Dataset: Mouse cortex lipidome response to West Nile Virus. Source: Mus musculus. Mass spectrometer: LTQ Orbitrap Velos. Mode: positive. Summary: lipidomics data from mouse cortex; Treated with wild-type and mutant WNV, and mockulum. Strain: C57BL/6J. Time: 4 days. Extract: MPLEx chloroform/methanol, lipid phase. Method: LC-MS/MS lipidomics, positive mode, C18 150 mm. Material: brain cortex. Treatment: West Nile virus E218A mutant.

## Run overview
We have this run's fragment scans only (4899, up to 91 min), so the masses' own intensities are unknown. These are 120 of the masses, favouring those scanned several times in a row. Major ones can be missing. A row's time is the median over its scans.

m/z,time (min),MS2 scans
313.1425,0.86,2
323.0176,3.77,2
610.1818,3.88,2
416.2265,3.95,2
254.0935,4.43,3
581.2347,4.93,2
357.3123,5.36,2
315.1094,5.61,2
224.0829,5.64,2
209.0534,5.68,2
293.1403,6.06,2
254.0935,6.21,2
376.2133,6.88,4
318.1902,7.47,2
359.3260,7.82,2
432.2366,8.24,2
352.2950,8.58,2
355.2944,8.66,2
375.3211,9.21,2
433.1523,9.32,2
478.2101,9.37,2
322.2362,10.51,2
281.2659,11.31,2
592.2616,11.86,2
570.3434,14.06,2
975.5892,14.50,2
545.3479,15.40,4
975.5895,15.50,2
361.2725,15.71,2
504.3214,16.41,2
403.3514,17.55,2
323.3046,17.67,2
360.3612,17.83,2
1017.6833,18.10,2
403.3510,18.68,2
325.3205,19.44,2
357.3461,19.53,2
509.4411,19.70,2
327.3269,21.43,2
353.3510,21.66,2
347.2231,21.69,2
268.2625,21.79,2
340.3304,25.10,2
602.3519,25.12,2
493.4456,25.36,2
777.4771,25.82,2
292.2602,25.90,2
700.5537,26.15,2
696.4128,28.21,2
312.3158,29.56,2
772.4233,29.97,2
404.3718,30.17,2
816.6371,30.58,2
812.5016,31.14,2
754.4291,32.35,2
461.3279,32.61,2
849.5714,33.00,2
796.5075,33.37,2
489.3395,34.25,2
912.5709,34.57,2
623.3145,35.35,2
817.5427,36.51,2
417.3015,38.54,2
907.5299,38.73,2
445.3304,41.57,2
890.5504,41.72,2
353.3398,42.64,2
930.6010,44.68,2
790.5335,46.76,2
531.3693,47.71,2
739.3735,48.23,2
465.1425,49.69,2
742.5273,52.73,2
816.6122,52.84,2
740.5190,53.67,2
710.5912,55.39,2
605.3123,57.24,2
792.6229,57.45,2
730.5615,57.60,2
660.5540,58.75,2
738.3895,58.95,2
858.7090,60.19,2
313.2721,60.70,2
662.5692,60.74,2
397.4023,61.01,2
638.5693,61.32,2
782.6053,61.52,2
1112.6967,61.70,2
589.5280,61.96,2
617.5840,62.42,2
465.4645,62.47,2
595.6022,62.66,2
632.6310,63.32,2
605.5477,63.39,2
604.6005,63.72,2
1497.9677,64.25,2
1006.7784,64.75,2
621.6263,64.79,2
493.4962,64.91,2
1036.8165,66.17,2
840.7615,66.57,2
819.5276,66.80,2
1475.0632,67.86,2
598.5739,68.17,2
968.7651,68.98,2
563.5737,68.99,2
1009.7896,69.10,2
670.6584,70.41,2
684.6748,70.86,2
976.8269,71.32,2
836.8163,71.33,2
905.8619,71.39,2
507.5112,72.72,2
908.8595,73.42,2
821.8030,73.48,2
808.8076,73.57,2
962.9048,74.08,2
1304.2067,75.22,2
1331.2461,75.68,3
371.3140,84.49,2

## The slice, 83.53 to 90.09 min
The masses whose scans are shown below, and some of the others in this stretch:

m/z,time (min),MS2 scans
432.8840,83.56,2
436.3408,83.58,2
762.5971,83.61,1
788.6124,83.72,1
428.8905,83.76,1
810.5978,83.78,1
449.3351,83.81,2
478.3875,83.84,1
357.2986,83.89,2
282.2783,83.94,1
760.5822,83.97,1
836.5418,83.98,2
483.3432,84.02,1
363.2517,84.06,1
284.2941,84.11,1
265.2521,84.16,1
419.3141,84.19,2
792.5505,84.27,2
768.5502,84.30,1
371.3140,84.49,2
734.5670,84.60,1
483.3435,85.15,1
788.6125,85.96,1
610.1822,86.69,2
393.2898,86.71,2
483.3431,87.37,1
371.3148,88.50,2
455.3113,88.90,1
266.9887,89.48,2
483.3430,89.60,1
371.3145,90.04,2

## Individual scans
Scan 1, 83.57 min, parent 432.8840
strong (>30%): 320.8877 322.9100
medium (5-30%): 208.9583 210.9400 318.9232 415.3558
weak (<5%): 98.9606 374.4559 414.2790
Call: Reads as inorganic or metal-containing ion. A better scan would help confirm this. (p = 0.78)

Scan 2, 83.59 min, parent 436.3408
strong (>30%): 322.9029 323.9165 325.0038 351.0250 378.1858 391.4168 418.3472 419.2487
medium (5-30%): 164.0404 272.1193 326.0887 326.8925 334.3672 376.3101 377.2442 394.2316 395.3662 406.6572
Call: Tentative composition C26H46NO4+. Much of the strong signal is not assigned to this ion.

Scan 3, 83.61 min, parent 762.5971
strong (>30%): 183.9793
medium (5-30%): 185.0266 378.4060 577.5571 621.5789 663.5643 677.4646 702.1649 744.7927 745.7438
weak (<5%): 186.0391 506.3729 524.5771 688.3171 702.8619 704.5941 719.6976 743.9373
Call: Likely the lipid PE 37:0 (C42H84NO8P, [M+H]+). (p = 0.74).
Peaks:
  m/z 621.5789 C40H77O4+
  m/z 577.5571 C41H71N+•

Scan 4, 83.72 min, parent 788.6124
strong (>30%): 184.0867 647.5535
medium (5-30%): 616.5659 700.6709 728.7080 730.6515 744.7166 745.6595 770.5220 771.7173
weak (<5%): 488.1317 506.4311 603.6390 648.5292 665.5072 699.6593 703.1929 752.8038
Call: Tentative composition C44H87NO8P+.

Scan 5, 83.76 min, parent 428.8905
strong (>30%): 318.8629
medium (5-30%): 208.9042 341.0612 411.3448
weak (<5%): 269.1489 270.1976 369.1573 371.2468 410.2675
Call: Composition C9H16Cl6O4P+; not identified further. A better scan would help confirm this.

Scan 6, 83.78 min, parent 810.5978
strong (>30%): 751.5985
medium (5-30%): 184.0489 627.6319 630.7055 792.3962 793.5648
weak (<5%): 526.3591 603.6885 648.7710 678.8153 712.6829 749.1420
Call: Tentative composition C46H85NO8P+. (p = 0.82). Likely class: Glycerophospholipids.
Peaks:
  m/z 751.5985 C45H84O6P+ (loss of CHNO2)
  m/z 627.6319 C43H81NO+•

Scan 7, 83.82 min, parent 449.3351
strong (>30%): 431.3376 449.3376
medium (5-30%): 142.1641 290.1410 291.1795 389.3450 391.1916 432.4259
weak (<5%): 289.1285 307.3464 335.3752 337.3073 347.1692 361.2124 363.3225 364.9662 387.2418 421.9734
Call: Tentative composition C26H45N2O4+. A better scan would help confirm this.

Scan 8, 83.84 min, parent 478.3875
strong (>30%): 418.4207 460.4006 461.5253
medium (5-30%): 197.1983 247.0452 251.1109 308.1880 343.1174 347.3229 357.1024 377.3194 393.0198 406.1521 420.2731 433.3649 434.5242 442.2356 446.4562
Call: Tentative composition C29H52NO4+.

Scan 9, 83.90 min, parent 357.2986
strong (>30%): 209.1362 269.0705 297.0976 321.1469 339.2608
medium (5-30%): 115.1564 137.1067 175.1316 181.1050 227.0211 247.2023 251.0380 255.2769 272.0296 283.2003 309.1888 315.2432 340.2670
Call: Tentative composition C21H41O4+. A better scan would help confirm this.

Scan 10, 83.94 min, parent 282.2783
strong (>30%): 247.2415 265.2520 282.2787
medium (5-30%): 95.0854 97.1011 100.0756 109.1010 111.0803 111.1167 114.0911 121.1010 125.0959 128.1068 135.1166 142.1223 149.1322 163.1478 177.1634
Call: A weak lead: FA 18:1 amide, C18H35NO, [M+H]+. (p = 0.53).
Peaks:
  m/z 282.2787 C18H36NO+ precursor
  m/z 265.2520 C18H33O+ (loss of NH3)
  m/z 247.2415 C18H31+ (loss of H2O + NH3)
  m/z 149.1322 C11H17+
  m/z 142.1223 C8H16NO+
  m/z 135.1166 C10H15+
  m/z 128.1068 C7H14NO+
  m/z 125.0959 C8H13O+
  m/z 121.1010 C9H13+
  m/z 114.0911 C6H12NO+
  m/z 111.1167 C8H15+
  m/z 111.0803 C7H11O+
  m/z 109.1010 C8H13+
  m/z 100.0756 C5H10NO+
  m/z 97.1011 C7H13+
  m/z 95.0854 C7H11+

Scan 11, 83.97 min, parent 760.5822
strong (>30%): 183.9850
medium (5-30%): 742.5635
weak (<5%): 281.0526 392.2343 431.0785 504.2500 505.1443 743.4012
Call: Tentative composition C42H83NO8P+. A better scan would help confirm this. Much of the strong signal is not assigned to this ion.

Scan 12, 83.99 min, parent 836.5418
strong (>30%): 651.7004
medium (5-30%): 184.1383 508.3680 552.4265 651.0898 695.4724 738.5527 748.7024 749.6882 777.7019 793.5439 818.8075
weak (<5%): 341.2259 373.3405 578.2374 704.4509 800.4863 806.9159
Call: Tentative composition C46H79NO10P+. A better scan would help confirm this.

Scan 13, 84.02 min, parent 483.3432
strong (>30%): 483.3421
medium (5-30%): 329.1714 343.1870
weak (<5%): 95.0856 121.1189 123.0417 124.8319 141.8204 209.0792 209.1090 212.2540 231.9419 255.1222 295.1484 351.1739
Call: Tentative composition C29H48NaO4+. (p = 0.54).
Chance of each structure for C29H48O4 [M+Na]+:
  1-O-decyl 2-O-undecyl benzene-1,2-dicarboxylate, CCCCCCCCCCCOC(=O)c1ccccc1C(=O)OCCCCCCCCCC, p=0.13
  2-O-(8-methylnonyl) 1-O-undecyl benzene-1,2-dicarboxylate, CCCCCCCCCCCOC(=O)c1ccccc1C(=O)OCCCCCCCC(C)C, p=0.04
  1-O-decyl 2-O-(9-methyldecyl) benzene-1,2-dicarboxylate, CCCCCCCCCCOC(=O)c1ccccc1C(=O)OCCCCCCCCC(C)C, p=0.04
  CC(C)CCCCCCCCOC(=O)c1ccccc1C(=O)OCCCCCCCC(C)C, p=0.03
  not listed, p=0.76
Peaks:
  m/z 483.3421 C29H48NaO4+ precursor
  m/z 343.1870 C19H28NaO4+
  m/z 329.1714 C18H26NaO4+
  m/z 123.0417 C5H8NaO2+
  m/z 95.0856 C7H11+

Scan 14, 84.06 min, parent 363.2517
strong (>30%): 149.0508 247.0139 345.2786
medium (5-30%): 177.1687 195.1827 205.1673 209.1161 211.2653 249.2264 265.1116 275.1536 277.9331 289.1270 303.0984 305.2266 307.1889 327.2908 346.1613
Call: Tentative composition C22H35O4+. A better scan would help confirm this. Much of the strong signal is not assigned to this ion.

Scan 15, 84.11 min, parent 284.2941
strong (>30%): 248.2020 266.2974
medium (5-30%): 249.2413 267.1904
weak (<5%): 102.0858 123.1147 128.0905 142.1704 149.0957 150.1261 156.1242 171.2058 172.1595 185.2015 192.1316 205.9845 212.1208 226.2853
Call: Tentative composition C18H38NO+.

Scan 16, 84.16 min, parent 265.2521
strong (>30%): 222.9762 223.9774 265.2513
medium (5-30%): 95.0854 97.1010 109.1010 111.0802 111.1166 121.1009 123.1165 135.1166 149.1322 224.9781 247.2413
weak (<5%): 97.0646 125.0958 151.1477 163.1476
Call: Composition C18H33O+; not identified further.

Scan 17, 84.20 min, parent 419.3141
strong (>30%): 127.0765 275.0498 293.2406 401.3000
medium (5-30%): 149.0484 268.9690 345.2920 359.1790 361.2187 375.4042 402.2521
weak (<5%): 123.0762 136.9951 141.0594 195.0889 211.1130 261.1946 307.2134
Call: Tentative composition C26H43O4+.

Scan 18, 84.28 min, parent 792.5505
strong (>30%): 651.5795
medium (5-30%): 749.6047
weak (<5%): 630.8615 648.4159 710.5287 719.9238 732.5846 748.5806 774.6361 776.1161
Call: Tentative composition C45H79NO8P+.

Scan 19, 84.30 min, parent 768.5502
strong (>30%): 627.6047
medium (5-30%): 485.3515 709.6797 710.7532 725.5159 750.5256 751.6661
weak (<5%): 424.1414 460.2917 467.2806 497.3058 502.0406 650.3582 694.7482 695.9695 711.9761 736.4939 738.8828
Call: Tentative composition C43H79NO8P+. A better scan would help confirm this.

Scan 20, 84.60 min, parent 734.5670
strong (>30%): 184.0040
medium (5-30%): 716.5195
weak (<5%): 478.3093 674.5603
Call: Composition C40H81NO8P+; not identified further. A better scan would help confirm this.

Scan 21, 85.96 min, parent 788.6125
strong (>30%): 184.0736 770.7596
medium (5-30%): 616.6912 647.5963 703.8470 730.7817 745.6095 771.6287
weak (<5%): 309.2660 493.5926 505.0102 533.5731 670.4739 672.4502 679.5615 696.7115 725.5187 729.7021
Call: Composition C44H87NO8P+; not identified further. (p = 0.95). Likely class: Glycerophospholipids.
Peaks:
  m/z 745.6095 C43H86O7P+ (loss of HNCO)
  m/z 647.5963 C42H79O4+
  m/z 184.0736 C5H15NO4P+

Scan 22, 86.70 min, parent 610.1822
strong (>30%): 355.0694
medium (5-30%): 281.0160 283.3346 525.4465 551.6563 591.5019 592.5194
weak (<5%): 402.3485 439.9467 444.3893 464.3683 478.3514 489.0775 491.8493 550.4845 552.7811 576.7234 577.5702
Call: Reads as siloxane background ion. A better scan would help confirm this. (p = 0.93)

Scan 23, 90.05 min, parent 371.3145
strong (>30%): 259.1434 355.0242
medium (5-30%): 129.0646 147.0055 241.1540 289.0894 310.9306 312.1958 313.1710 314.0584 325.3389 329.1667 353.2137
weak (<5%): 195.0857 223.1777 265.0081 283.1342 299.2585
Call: Composition C22H43O4+; not identified further. A better scan would help confirm this. Much of the strong signal is not assigned to this ion.

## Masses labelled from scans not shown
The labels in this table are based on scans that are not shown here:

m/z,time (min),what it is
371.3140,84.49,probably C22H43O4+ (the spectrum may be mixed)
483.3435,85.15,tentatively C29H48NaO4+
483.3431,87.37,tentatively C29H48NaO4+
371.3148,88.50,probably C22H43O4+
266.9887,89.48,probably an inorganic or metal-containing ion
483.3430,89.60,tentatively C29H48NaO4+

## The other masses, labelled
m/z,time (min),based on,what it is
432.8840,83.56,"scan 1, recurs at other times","probably an inorganic or metal-containing ion (perhaps background, or a peak's tail)"
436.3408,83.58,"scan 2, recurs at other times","tentatively C26H46NO4+ (the spectrum may be mixed) (perhaps background, or a peak's tail)"
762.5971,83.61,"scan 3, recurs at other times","likely PE 37:0, C42H84NO8P [M+H]+ (perhaps background, or a peak's tail)"
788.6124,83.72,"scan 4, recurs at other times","tentatively C44H87NO8P+ (perhaps background, or a peak's tail)"
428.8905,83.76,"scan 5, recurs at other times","probably C9H16Cl6O4P+ (perhaps background, or a peak's tail)"
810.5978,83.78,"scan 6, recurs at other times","tentatively C46H85NO8P+ (perhaps background, or a peak's tail)"
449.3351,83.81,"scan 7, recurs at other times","tentatively C26H45N2O4+ (perhaps background, or a peak's tail)"
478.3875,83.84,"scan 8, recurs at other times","tentatively C29H52NO4+ (perhaps background, or a peak's tail)"
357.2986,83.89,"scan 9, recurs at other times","tentatively C21H41O4+ (perhaps background, or a peak's tail)"
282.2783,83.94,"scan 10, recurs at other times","tentatively FA 18:1 amide, C18H35NO [M+H]+, usually a lab contaminant (perhaps background, or a peak's tail)"
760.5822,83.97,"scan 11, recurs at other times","tentatively C42H83NO8P+ (the spectrum may be mixed) (perhaps background, or a peak's tail)"
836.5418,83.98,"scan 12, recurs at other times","tentatively C46H79NO10P+ (perhaps background, or a peak's tail)"
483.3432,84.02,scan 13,tentatively C29H48NaO4+
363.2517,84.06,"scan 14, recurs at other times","tentatively C22H35O4+ (the spectrum may be mixed) (perhaps background, or a peak's tail)"
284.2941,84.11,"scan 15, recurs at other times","tentatively C18H38NO+ (perhaps background, or a peak's tail)"
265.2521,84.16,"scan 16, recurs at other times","probably C18H33O+ (perhaps background, or a peak's tail)"
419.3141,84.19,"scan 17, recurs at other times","tentatively C26H43O4+ (perhaps background, or a peak's tail)"
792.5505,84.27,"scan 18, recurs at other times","tentatively C45H79NO8P+ (perhaps background, or a peak's tail)"
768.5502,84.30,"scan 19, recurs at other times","tentatively C43H79NO8P+ (perhaps background, or a peak's tail)"
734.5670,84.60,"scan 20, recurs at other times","probably C40H81NO8P+ (perhaps background, or a peak's tail)"
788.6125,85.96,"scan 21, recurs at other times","C44H87NO8P+ (perhaps background, or a peak's tail)"
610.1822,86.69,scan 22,probably a siloxane background ion
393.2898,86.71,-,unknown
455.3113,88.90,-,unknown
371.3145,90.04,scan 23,probably C22H43O4+ (the spectrum may be mixed)